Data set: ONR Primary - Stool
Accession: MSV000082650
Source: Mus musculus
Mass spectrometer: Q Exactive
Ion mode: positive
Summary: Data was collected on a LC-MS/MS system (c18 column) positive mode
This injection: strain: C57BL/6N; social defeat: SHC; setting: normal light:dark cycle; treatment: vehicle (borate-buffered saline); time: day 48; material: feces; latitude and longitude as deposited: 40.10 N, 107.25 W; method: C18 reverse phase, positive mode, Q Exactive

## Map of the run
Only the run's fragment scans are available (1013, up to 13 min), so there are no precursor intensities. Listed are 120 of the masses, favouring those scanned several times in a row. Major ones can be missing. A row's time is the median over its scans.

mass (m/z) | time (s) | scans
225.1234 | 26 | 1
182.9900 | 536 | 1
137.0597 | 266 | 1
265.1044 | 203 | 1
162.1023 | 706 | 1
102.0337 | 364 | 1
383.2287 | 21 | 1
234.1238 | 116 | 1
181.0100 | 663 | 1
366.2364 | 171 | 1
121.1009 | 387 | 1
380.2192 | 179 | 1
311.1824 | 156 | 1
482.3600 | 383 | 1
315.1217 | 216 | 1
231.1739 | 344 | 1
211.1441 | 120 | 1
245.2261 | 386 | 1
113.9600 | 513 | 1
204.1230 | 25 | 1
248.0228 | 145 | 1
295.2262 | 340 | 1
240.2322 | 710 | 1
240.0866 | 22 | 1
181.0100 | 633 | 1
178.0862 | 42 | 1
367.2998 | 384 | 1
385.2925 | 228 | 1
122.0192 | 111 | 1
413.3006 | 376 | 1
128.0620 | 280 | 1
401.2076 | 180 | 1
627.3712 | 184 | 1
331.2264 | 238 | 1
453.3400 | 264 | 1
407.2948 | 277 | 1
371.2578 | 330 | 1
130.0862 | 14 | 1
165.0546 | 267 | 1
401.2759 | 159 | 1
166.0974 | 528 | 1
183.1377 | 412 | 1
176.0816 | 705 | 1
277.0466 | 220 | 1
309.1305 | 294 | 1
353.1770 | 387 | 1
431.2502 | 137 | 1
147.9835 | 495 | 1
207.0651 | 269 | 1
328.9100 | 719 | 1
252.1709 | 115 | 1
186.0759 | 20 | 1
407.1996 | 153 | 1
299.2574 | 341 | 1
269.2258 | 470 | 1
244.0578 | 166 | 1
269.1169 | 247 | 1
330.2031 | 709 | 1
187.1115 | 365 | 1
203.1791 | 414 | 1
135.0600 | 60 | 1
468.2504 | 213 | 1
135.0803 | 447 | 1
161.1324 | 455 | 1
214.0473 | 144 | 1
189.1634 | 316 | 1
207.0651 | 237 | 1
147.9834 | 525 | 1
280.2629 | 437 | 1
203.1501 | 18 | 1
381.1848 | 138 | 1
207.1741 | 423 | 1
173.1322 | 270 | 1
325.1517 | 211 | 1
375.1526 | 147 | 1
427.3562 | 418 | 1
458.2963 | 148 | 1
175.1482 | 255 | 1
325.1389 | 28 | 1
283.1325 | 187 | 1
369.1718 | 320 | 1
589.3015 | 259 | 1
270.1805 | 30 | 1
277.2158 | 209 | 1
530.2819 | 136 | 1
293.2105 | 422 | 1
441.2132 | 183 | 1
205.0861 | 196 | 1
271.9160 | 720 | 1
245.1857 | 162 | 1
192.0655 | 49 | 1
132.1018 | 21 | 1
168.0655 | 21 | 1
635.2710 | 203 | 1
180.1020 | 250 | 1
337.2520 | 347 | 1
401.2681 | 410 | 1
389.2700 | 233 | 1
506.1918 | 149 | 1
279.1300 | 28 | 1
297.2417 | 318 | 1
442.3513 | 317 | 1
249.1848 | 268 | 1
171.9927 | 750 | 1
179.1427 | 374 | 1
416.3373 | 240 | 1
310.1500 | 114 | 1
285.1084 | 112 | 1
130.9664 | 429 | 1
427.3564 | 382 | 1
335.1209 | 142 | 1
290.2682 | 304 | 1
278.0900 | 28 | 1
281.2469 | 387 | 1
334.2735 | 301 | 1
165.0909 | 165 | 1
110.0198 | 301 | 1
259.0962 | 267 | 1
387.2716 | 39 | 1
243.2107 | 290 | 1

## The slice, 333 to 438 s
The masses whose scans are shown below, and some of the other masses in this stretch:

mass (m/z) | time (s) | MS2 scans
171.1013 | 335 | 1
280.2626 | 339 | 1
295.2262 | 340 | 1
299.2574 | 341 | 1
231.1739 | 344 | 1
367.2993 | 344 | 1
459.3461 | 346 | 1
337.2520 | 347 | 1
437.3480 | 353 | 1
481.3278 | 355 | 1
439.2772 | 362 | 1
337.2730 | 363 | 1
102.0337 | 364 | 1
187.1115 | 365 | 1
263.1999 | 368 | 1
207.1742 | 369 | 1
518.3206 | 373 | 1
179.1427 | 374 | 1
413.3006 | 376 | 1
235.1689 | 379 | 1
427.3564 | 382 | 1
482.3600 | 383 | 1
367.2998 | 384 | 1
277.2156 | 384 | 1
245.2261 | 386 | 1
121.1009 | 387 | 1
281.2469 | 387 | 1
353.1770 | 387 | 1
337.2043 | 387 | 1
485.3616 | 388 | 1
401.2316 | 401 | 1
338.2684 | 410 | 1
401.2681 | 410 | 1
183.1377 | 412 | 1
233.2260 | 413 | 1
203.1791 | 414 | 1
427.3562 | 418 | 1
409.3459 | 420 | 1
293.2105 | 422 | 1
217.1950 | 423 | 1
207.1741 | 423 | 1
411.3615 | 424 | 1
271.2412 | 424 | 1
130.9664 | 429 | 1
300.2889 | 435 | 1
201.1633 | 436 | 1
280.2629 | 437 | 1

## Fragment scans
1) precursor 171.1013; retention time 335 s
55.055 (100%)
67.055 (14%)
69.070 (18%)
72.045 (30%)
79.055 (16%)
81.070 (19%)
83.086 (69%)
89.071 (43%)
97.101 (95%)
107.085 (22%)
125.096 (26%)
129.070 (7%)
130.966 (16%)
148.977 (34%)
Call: Ion formula C9H15O3+; adduct and structure open.
Peaks:
125.096 = C8H13O+ (loss of CH2O2)
107.085 = C8H11+ (loss of CH2O2 + H2O)
97.101 = C7H13+ (loss of C2H2O3)
83.086 = C6H11+ (loss of C3H4O3)
81.070 = C6H9+ (loss of C3H6O3)
79.055 = C6H7+ (loss of C3H8O3)
69.070 = C5H9+
67.055 = C5H7+
55.055 = C4H7+

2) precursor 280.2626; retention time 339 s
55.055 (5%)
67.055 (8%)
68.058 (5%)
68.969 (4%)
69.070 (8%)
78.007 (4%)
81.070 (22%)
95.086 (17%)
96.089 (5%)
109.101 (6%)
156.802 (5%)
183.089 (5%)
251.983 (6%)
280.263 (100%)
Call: Ion formula C18H34NO+; adduct and structure open.
Peaks:
280.263 = precursor
109.101 = C8H13+
95.086 = C7H11+
81.070 = C6H9+
69.070 = C5H9+
67.055 = C5H7+
55.055 = C4H7+

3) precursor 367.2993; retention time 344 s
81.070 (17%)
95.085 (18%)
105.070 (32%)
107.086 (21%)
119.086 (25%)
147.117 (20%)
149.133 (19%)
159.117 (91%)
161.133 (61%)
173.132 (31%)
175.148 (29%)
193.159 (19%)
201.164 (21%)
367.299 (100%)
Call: Ion formula C26H39O+; adduct and structure open.
Peaks:
367.299 = precursor
201.164 = C15H21+
193.159 = C13H21O+
175.148 = C13H19+
173.132 = C13H17+
161.133 = C12H17+
159.117 = C12H15+
149.133 = C11H17+
147.117 = C11H15+
119.086 = C9H11+
107.086 = C8H11+
105.070 = C8H9+
95.085 = C7H11+
81.070 = C6H9+

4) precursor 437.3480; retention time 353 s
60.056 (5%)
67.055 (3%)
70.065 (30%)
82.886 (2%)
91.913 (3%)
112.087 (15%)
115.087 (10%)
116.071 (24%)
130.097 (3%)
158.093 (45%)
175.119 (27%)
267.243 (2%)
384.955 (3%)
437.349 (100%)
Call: Ion C24H45N4O3+, likely [M+H]+ of C24H44N4O3; structure open.
Peaks:
437.349 = precursor
267.243 = C16H31N2O+
175.119 = C6H15N4O2+
158.093 = C6H12N3O2+
130.097 = C5H12N3O+
116.071 = C5H10NO2+
115.087 = C5H11N2O+
112.087 = C5H10N3+
70.065 = C4H8N+
67.055 = C5H7+

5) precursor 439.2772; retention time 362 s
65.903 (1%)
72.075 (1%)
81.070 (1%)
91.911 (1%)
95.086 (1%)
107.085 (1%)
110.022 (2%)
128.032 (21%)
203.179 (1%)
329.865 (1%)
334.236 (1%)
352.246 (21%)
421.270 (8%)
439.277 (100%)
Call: Ion C21H40N2NaO6+, likely [M+Na]+ of C21H40N2O6; structure open. Likely class: Carboxylic acids and derivatives.
Ranked candidates for C21H40N2O6 [M+Na]+:
CCCCCCCCCCCCCC(O)CC(=O)NCC(=O)NC(CO)C(=O)O (in silico) 7%
CC(C)CCCCCCCCCCC(O)CC(=O)NCC(=O)NC(CO)C(=O)O (in silico) 5%
none of these 88%
Peaks:
439.277 = precursor
352.246 = C18H35NNaO4+ (loss of C3H5NO2)
334.236 = C18H33NNaO3+
203.179 = C15H23+
128.032 = C3H7NNaO3+
110.022 = C3H5NNaO2+
107.085 = C8H11+
95.086 = C7H11+
81.070 = C6H9+

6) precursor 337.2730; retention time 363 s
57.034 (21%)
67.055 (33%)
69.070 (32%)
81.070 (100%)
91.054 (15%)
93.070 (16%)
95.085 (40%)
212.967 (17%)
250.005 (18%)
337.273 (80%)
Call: Ion formula C21H37O3+; adduct and structure open.
Peaks:
337.273 = precursor
95.085 = C7H11+
93.070 = C7H9+
91.054 = C7H7+
81.070 = C6H9+
69.070 = C5H9+
67.055 = C5H7+
57.034 = C3H5O+

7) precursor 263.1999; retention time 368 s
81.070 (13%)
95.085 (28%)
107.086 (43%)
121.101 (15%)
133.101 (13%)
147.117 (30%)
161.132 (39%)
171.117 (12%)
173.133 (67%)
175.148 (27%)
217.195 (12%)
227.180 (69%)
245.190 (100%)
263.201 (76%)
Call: Ion formula C17H27O2+; adduct and structure open.
Peaks:
263.201 = precursor
245.190 = C17H25O+ (loss of H2O)
227.180 = C17H23+ (loss of 2 H2O)
217.195 = C16H25+ (loss of CH2O2)
175.148 = C13H19+ (loss of C4H8O2)
173.133 = C13H17+ (loss of C4H10O2)
161.132 = C12H17+
147.117 = C11H15+
133.101 = C10H13+
121.101 = C9H13+
107.086 = C8H11+
95.085 = C7H11+
81.070 = C6H9+

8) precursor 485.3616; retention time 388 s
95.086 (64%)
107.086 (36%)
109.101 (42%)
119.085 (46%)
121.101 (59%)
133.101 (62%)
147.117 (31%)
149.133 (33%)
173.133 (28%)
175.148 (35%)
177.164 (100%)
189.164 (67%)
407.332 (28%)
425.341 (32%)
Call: Ion formula C31H49O4+; adduct and structure open.
Peaks:
425.341 = C29H45O2+ (loss of C2H4O2)
407.332 = C29H43O+ (loss of C2H6O3)
189.164 = C14H21+
177.164 = C13H21+
175.148 = C13H19+
173.133 = C13H17+
149.133 = C11H17+
147.117 = C11H15+
133.101 = C10H13+
121.101 = C9H13+
119.085 = C9H11+
109.101 = C8H13+
107.086 = C8H11+
95.086 = C7H11+

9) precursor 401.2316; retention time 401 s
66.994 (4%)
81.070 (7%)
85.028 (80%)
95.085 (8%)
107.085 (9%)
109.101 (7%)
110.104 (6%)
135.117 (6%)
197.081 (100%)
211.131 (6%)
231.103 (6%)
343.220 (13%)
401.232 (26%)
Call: Ion formula C24H33O5+; adduct and structure open.
Peaks:
401.232 = precursor
197.081 = C10H13O4+
135.117 = C10H15+
109.101 = C8H13+
107.085 = C8H11+
95.085 = C7H11+
85.028 = C4H5O2+
81.070 = C6H9+

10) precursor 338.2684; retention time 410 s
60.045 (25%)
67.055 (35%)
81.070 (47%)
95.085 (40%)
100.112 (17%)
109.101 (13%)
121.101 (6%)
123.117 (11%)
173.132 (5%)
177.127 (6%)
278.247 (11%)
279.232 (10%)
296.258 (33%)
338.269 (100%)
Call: Ion formula C20H36NO3+; adduct and structure open.
Peaks:
338.269 = precursor
296.258 = C18H34NO2+ (loss of C2H2O)
279.232 = C18H31O2+ (loss of C2H5NO)
278.247 = C18H32NO+ (loss of C2H4O2)
177.127 = C12H17O+
173.132 = C13H17+
123.117 = C9H15+
121.101 = C9H13+
109.101 = C8H13+
100.112 = C6H14N+
95.085 = C7H11+
81.070 = C6H9+
67.055 = C5H7+
60.045 = C2H6NO+

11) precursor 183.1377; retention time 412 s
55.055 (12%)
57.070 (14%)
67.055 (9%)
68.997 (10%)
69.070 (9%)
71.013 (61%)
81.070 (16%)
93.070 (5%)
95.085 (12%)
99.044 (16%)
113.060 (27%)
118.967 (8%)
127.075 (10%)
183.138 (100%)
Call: Ion formula C11H19O2+; adduct and structure open.
Peaks:
183.138 = precursor
127.075 = C7H11O2+ (loss of C4H8)
113.060 = C6H9O2+ (loss of C5H10)
99.044 = C5H7O2+ (loss of C6H12)
95.085 = C7H11+ (loss of C4H8O2)
93.070 = C7H9+ (loss of C4H10O2)
81.070 = C6H9+
71.013 = C3H3O2+
69.070 = C5H9+
68.997 = C3HO2+
67.055 = C5H7+
57.070 = C4H9+
55.055 = C4H7+

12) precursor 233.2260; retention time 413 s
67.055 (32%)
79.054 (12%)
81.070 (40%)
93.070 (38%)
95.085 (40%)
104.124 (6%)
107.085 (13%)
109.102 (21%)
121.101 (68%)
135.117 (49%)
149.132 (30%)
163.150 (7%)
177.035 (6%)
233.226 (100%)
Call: Ion formula C17H29+; adduct and structure open.
Peaks:
233.226 = precursor
149.132 = C11H17+ (loss of C6H12)
135.117 = C10H15+ (loss of C7H14)
121.101 = C9H13+
109.102 = C8H13+
107.085 = C8H11+
95.085 = C7H11+
93.070 = C7H9+
81.070 = C6H9+
79.054 = C6H7+
67.055 = C5H7+

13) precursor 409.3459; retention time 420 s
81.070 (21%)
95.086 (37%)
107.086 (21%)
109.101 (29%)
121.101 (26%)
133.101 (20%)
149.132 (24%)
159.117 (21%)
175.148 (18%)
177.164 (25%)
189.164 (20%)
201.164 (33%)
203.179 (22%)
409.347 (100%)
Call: Level 3: related to the [M+H-H2O]+ ion of 3-Hydroxy-11-ursen-28,13-olide, CC1CCC23CCC4(C)C5(C)CCC6C(C)(C)C(O)CCC6(C)C5C=CC4(OC2=O)C3C1C, with -CO (-27.9949 Da). Ion formula C29H45O+. The formula is firmer than the structure.
Peaks:
409.347 = precursor
203.179 = C15H23+
201.164 = C15H21+
189.164 = C14H21+
177.164 = C13H21+
175.148 = C13H19+
159.117 = C12H15+
149.132 = C11H17+
133.101 = C10H13+
121.101 = C9H13+
109.101 = C8H13+
107.086 = C8H11+
95.086 = C7H11+
81.070 = C6H9+

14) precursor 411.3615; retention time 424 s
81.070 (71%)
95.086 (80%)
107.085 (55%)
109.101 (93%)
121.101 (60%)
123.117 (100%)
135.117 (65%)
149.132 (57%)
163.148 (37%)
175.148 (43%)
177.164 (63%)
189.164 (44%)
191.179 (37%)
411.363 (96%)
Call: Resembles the [M+H-H2O]+ spectrum of Ursolic acid (CC1CCC2(C(=O)O)CCC3(C)C(=CCC4C5(C)CCC(O)C(C)(C)C5CCC43C)C2C1C, m/z 439.3571); the precursor differs by -CO. Ion formula C29H47O+. The formula is firmer than the structure.
Peaks:
411.363 = precursor
191.179 = C14H23+
189.164 = C14H21+
177.164 = C13H21+
175.148 = C13H19+
163.148 = C12H19+
149.132 = C11H17+
135.117 = C10H15+
123.117 = C9H15+
121.101 = C9H13+
109.101 = C8H13+
107.085 = C8H11+
95.086 = C7H11+
81.070 = C6H9+

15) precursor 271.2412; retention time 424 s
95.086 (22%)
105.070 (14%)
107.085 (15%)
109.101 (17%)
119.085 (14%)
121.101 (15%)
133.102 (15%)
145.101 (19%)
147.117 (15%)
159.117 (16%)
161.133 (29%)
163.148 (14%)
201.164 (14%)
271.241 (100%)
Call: Ion formula C20H31+; adduct and structure open.
Peaks:
271.241 = precursor
201.164 = C15H21+ (loss of C5H10)
163.148 = C12H19+
161.133 = C12H17+
159.117 = C12H15+
147.117 = C11H15+
145.101 = C11H13+
133.102 = C10H13+
121.101 = C9H13+
119.085 = C9H11+
109.101 = C8H13+
107.085 = C8H11+
105.070 = C8H9+
95.086 = C7H11+

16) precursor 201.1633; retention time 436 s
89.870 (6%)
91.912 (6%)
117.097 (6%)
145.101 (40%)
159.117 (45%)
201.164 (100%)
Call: Ion formula C15H21+; adduct and structure open.
Peaks:
201.164 = precursor
159.117 = C12H15+ (loss of C3H6)
145.101 = C11H13+ (loss of C4H8)

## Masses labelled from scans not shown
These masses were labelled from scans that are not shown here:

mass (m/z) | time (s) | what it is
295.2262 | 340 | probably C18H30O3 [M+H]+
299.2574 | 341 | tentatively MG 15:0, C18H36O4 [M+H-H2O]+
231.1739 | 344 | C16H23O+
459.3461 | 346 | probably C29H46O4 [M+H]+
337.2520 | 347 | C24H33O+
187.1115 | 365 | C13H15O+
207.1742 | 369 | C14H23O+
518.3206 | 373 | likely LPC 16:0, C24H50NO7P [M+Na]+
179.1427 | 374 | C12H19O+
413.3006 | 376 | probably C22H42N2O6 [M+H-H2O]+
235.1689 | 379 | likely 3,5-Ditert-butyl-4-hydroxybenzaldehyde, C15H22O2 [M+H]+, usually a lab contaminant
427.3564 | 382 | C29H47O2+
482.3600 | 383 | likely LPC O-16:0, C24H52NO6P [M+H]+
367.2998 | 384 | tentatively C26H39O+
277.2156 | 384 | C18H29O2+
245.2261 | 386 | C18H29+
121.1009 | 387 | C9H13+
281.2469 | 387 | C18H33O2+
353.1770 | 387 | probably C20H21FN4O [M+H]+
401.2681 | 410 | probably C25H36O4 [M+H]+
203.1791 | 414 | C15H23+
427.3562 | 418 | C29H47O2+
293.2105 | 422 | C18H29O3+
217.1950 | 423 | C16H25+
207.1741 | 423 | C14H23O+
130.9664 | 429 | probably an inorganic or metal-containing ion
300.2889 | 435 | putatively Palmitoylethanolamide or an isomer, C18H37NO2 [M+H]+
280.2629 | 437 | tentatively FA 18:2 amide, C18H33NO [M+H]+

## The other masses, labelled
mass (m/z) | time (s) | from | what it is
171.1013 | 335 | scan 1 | C9H15O3+
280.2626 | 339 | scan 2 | C18H34NO+
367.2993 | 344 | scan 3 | C26H39O+
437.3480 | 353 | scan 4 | probably C24H44N4O3 [M+H]+
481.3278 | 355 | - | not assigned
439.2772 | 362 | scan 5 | probably C21H40N2O6 [M+Na]+
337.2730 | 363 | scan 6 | C21H37O3+
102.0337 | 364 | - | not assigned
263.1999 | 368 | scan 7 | C17H27O2+
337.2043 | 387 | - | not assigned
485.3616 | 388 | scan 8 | C31H49O4+
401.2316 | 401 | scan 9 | C24H33O5+
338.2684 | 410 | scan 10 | C20H36NO3+
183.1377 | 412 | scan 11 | C11H19O2+
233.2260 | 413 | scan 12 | C17H29+
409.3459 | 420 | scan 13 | C29H45O+
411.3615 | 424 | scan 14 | C29H47O+
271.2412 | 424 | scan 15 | C20H31+
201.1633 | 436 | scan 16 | C15H21+